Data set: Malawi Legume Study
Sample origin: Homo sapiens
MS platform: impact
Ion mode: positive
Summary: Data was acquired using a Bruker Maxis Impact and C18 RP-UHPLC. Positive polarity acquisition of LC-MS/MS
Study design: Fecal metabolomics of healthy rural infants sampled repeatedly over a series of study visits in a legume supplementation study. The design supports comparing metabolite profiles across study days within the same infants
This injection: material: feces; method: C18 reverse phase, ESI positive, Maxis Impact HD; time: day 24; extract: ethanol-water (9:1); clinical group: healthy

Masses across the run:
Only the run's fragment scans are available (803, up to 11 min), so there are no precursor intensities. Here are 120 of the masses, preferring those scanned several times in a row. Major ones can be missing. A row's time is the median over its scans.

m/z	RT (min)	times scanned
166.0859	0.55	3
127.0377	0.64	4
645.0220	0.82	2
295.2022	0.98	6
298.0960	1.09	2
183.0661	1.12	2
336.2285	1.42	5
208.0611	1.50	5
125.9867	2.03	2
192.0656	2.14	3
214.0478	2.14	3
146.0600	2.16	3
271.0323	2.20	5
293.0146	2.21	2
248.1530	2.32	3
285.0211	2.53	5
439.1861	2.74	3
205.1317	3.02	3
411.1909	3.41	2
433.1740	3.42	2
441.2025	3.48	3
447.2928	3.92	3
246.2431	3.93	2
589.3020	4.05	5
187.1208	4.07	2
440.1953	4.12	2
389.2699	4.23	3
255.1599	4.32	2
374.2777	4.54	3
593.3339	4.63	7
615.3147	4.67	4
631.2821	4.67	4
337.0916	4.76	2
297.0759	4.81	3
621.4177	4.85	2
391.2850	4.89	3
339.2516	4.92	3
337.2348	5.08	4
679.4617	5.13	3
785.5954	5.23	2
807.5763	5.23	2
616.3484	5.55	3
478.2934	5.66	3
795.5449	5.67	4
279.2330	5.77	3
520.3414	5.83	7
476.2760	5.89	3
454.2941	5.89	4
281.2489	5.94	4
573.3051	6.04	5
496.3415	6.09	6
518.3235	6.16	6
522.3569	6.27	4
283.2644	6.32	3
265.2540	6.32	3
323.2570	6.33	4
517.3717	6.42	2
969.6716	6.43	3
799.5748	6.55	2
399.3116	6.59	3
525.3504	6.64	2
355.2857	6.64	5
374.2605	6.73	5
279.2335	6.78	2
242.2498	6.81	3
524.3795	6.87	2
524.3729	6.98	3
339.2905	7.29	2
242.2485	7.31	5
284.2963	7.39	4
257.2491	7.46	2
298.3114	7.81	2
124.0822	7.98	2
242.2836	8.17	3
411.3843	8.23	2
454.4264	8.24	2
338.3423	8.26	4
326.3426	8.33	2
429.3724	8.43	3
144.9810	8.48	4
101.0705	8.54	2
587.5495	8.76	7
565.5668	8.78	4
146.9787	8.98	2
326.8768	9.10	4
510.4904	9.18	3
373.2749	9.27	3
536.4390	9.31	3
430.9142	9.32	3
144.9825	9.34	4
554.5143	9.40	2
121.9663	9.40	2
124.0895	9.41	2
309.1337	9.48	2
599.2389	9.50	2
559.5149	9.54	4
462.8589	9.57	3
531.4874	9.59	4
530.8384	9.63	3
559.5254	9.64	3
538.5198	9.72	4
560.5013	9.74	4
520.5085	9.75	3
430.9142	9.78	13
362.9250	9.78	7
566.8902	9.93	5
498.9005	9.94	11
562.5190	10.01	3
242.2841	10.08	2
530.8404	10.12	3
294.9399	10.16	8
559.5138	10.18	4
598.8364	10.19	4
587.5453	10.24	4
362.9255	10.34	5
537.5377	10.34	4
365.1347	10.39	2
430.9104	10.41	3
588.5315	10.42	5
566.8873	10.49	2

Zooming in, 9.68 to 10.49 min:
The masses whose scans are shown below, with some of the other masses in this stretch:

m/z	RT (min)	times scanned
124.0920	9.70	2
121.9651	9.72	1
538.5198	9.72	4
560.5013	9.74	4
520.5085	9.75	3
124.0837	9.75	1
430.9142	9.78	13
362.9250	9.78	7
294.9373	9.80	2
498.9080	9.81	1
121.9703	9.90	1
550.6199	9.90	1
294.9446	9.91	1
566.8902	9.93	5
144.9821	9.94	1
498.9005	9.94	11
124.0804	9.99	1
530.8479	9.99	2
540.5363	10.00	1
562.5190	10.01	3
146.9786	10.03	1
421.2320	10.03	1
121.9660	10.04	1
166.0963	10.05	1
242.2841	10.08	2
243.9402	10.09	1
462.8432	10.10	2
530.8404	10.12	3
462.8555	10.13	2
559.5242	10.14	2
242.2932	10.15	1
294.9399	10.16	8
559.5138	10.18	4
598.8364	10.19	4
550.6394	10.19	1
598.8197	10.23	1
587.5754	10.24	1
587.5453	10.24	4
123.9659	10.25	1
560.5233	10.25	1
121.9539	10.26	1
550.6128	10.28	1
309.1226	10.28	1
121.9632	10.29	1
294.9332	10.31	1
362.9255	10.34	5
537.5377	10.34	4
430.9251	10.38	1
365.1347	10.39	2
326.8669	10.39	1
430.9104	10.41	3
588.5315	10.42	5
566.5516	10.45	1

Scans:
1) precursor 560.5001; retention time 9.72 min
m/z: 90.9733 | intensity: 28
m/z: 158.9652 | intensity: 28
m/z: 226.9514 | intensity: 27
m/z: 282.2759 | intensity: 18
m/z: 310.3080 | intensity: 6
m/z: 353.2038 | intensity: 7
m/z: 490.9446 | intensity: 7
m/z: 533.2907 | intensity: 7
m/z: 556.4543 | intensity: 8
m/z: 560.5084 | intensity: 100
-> Best ion formula, uncertain: C36H66NO3+. This scan alone may not settle the call.

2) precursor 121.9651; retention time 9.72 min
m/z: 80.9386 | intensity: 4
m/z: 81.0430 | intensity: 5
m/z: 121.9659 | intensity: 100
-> Reads as inorganic or metal-containing ion. This scan alone may not settle the call.

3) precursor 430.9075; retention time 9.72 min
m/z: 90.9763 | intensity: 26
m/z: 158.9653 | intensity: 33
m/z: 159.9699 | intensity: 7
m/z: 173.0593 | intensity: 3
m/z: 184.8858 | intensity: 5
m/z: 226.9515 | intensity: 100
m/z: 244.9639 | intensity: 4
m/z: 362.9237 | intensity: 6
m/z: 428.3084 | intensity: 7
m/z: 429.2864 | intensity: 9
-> Reads as inorganic or metal-containing ion.

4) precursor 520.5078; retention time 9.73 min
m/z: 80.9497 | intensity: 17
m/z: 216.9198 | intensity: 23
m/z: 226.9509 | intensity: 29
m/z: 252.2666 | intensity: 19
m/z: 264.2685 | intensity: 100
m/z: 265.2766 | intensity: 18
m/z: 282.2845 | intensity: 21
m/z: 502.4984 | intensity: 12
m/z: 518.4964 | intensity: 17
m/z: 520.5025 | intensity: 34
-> The ion is C34H66NO2+.

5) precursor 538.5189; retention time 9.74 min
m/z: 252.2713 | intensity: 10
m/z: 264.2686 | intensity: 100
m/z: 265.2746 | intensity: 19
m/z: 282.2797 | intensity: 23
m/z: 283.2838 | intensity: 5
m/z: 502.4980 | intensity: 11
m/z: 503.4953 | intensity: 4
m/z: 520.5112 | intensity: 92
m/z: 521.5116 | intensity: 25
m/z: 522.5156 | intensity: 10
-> ceramide; Cer 18:1;O2/16:0; C34H67NO3; [M+H]+. Double-bond positions are not determined.
Peaks:
  m/z 264.2686 C18H34N+
  m/z 282.2797 C18H36NO+
  m/z 502.4980 C34H64NO+ loss of 2 H2O
  m/z 520.5112 C34H66NO2+ loss of H2O

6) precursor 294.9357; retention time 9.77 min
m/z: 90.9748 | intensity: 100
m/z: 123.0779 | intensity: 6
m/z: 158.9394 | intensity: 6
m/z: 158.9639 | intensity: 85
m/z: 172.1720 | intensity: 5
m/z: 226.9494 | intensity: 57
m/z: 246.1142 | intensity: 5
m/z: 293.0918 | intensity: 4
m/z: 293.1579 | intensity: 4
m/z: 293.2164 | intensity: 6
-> Reads as salt cluster ion.

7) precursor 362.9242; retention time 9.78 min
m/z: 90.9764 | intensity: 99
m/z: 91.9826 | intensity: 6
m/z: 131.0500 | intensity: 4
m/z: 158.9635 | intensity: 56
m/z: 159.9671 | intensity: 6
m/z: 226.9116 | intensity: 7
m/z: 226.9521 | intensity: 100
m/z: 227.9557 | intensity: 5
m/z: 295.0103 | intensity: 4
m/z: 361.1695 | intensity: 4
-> Reads as salt cluster ion.

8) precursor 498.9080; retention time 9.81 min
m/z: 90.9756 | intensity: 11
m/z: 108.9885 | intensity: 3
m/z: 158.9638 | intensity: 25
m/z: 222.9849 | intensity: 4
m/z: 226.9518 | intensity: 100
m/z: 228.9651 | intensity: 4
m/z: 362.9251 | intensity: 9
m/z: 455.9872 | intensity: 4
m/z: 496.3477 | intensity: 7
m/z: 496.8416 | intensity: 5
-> Reads as inorganic or metal-containing ion.

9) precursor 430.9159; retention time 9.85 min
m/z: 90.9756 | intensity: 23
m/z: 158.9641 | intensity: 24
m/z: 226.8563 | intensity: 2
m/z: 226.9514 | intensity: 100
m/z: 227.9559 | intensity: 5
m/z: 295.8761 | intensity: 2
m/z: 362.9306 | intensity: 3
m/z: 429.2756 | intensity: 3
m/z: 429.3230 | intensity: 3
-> Reads as salt cluster ion.

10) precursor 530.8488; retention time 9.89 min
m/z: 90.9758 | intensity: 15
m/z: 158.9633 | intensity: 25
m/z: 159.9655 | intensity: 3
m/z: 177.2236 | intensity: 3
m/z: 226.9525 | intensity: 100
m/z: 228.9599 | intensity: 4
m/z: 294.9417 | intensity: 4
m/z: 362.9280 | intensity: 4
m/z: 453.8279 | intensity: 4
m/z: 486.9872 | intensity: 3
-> Reads as inorganic or metal-containing ion.

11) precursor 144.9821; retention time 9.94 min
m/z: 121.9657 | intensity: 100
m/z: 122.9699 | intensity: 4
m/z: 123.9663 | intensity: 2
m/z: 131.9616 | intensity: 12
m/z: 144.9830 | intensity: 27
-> Reads as inorganic or metal-containing ion.

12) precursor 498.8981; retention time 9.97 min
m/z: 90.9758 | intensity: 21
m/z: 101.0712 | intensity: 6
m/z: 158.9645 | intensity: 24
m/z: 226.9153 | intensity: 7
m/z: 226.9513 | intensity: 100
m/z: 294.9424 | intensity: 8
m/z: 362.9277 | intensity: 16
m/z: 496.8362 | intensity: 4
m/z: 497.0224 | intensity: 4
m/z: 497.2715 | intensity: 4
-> Reads as salt cluster ion.

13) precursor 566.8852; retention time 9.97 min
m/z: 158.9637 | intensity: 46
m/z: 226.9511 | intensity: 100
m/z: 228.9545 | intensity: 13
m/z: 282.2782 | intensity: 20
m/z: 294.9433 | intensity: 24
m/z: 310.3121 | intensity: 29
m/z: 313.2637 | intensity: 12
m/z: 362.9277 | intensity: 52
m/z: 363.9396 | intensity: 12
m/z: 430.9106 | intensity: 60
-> Reads as salt cluster ion. This scan alone may not settle the call.

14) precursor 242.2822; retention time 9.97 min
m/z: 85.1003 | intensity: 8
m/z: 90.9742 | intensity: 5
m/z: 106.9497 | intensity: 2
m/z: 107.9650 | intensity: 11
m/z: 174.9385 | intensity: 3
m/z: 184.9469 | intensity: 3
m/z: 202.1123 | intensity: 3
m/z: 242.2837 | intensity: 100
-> The ion is C16H36N+.

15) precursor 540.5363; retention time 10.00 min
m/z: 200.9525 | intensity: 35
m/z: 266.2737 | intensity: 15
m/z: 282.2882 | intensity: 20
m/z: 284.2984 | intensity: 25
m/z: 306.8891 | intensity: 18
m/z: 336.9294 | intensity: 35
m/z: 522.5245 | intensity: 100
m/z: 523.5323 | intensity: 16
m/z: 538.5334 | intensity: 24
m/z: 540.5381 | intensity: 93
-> The ion is C34H70NO3+.

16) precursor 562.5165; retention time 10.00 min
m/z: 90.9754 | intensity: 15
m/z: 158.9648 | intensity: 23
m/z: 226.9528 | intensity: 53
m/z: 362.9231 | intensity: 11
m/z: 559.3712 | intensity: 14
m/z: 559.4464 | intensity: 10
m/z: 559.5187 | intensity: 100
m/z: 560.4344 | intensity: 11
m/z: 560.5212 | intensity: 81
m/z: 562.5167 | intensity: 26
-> The ion is C36H68NO3+. This scan alone may not settle the call. Some main peaks are unassigned, so the spectrum may be mixed.

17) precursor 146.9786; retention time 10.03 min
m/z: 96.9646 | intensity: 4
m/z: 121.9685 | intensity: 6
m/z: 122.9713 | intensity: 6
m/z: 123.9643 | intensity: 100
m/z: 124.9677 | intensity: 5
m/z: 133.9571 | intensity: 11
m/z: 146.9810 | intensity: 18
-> Reads as inorganic or metal-containing ion.

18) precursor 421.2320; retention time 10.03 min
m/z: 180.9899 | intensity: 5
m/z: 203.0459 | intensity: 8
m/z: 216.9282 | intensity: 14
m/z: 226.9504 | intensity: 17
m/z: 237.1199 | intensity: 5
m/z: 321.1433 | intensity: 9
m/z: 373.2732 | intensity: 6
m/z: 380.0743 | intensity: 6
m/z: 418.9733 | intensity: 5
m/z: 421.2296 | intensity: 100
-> Best ion formula, uncertain: C18H39NaO7P+. This scan alone may not settle the call.

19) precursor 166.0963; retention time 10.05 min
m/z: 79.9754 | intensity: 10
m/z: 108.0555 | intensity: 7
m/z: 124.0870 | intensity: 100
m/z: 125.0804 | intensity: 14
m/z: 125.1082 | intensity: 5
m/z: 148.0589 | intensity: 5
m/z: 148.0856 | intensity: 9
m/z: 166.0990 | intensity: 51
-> Best ion formula, uncertain: C8H12N3O+. This scan alone may not settle the call.
Peaks:
  m/z 108.0555 C5H6N3+ loss of C3H6O
  m/z 124.0870 C6H10N3+ loss of C2H2O
  m/z 166.0990 C8H12N3O+ (precursor)
Possible structures for C8H11N3O [M+H]+ (probability):
  N-(4,6-dimethylpyrimidin-2-yl)acetamide, CC(=O)Nc1nc(C)cc(C)n1 (16%)
  other (84%)

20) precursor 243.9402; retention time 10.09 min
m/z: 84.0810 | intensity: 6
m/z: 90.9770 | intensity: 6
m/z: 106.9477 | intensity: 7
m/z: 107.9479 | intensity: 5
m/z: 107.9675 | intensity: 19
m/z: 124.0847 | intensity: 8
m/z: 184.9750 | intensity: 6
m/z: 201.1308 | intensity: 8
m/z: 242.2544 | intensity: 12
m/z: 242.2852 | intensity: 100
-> No annotation.

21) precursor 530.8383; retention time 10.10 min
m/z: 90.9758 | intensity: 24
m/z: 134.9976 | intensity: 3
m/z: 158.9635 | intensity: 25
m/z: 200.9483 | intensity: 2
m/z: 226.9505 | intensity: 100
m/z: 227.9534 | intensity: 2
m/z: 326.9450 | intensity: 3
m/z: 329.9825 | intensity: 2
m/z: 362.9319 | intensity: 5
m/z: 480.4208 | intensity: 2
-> Reads as inorganic or metal-containing ion.

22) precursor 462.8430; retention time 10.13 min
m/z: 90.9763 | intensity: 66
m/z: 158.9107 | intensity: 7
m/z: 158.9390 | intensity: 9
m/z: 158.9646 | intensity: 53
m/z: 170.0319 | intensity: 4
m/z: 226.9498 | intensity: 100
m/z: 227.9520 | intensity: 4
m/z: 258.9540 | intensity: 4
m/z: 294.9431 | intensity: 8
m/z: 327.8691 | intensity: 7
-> Reads as inorganic or metal-containing ion.

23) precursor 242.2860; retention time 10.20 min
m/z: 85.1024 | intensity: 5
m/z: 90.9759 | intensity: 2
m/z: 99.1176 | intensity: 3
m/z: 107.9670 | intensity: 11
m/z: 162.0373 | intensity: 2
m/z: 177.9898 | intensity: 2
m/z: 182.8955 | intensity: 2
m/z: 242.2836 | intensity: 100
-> Best ion formula, uncertain: C16H36N+.

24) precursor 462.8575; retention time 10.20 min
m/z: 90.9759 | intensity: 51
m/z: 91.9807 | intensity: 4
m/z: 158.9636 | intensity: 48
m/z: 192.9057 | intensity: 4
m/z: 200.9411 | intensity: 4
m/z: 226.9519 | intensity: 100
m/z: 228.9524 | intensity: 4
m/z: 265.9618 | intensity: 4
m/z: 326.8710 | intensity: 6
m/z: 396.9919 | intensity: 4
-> Reads as inorganic or metal-containing ion.

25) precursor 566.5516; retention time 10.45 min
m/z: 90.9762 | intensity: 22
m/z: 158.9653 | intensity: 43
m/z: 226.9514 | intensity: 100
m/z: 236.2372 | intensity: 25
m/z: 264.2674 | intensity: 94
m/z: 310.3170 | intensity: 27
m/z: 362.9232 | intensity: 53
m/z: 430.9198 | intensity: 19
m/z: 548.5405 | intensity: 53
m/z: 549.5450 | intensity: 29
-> Lipid: Cer 18:1;O2/18:0 (C36H71NO3, [M+H]+).
Peaks:
  m/z 236.2372 C16H30N+
  m/z 264.2674 C18H34N+
  m/z 548.5405 C36H70NO2+ loss of H2O

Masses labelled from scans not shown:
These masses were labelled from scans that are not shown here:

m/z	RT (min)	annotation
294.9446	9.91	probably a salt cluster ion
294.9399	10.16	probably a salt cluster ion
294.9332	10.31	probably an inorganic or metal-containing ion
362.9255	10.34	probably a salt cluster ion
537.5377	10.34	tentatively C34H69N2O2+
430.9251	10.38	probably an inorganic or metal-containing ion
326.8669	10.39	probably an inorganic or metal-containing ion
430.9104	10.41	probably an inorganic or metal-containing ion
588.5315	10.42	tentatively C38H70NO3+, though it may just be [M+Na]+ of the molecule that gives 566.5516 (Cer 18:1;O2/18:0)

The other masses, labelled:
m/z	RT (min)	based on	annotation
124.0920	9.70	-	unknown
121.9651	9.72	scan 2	probably an inorganic or metal-containing ion
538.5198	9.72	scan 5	Cer 18:1;O2/16:0, C34H67NO3 [M+H]+
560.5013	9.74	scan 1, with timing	tentatively C36H66NO3+, though it may just be [M+Na]+ of the molecule that gives 538.5198 (Cer 18:1;O2/16:0)
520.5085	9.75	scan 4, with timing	probably [M+H-H2O]+ of the molecule that gives 538.5198 (Cer 18:1;O2/16:0)
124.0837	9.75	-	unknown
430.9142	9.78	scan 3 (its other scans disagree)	probably an inorganic or metal-containing ion
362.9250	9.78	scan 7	probably a salt cluster ion
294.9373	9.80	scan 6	probably a salt cluster ion
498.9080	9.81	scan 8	probably an inorganic or metal-containing ion
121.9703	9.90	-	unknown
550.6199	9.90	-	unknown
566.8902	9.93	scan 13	probably a salt cluster ion
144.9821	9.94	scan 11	probably an inorganic or metal-containing ion
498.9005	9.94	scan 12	probably a salt cluster ion
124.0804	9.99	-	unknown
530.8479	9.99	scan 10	probably an inorganic or metal-containing ion
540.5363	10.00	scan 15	probably C34H70NO3+
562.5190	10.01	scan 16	probably C36H68NO3+ (the spectrum may be mixed)
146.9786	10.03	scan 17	probably an inorganic or metal-containing ion
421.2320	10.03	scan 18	tentatively C18H39NaO7P+
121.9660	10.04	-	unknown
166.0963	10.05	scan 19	tentatively C8H12N3O+
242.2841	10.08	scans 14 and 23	probably C16H36N+
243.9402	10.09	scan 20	unknown
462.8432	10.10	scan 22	probably an inorganic or metal-containing ion
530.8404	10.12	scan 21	probably an inorganic or metal-containing ion
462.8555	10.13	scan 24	probably an inorganic or metal-containing ion
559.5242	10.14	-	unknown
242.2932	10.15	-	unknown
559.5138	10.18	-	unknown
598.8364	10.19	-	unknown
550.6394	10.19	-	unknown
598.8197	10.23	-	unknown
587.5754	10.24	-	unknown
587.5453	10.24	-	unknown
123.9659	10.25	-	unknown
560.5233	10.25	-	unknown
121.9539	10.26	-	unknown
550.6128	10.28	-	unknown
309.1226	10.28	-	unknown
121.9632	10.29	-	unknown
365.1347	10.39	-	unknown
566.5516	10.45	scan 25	Cer 18:1;O2/18:0, C36H71NO3 [M+H]+

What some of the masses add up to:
- At 9.72 min, 2 masses probably come from one molecule, Cer 18:1;O2/16:0 (C34H67NO3): 538.5198 [M+H]+ and 520.5085 [M+H-H2O]+.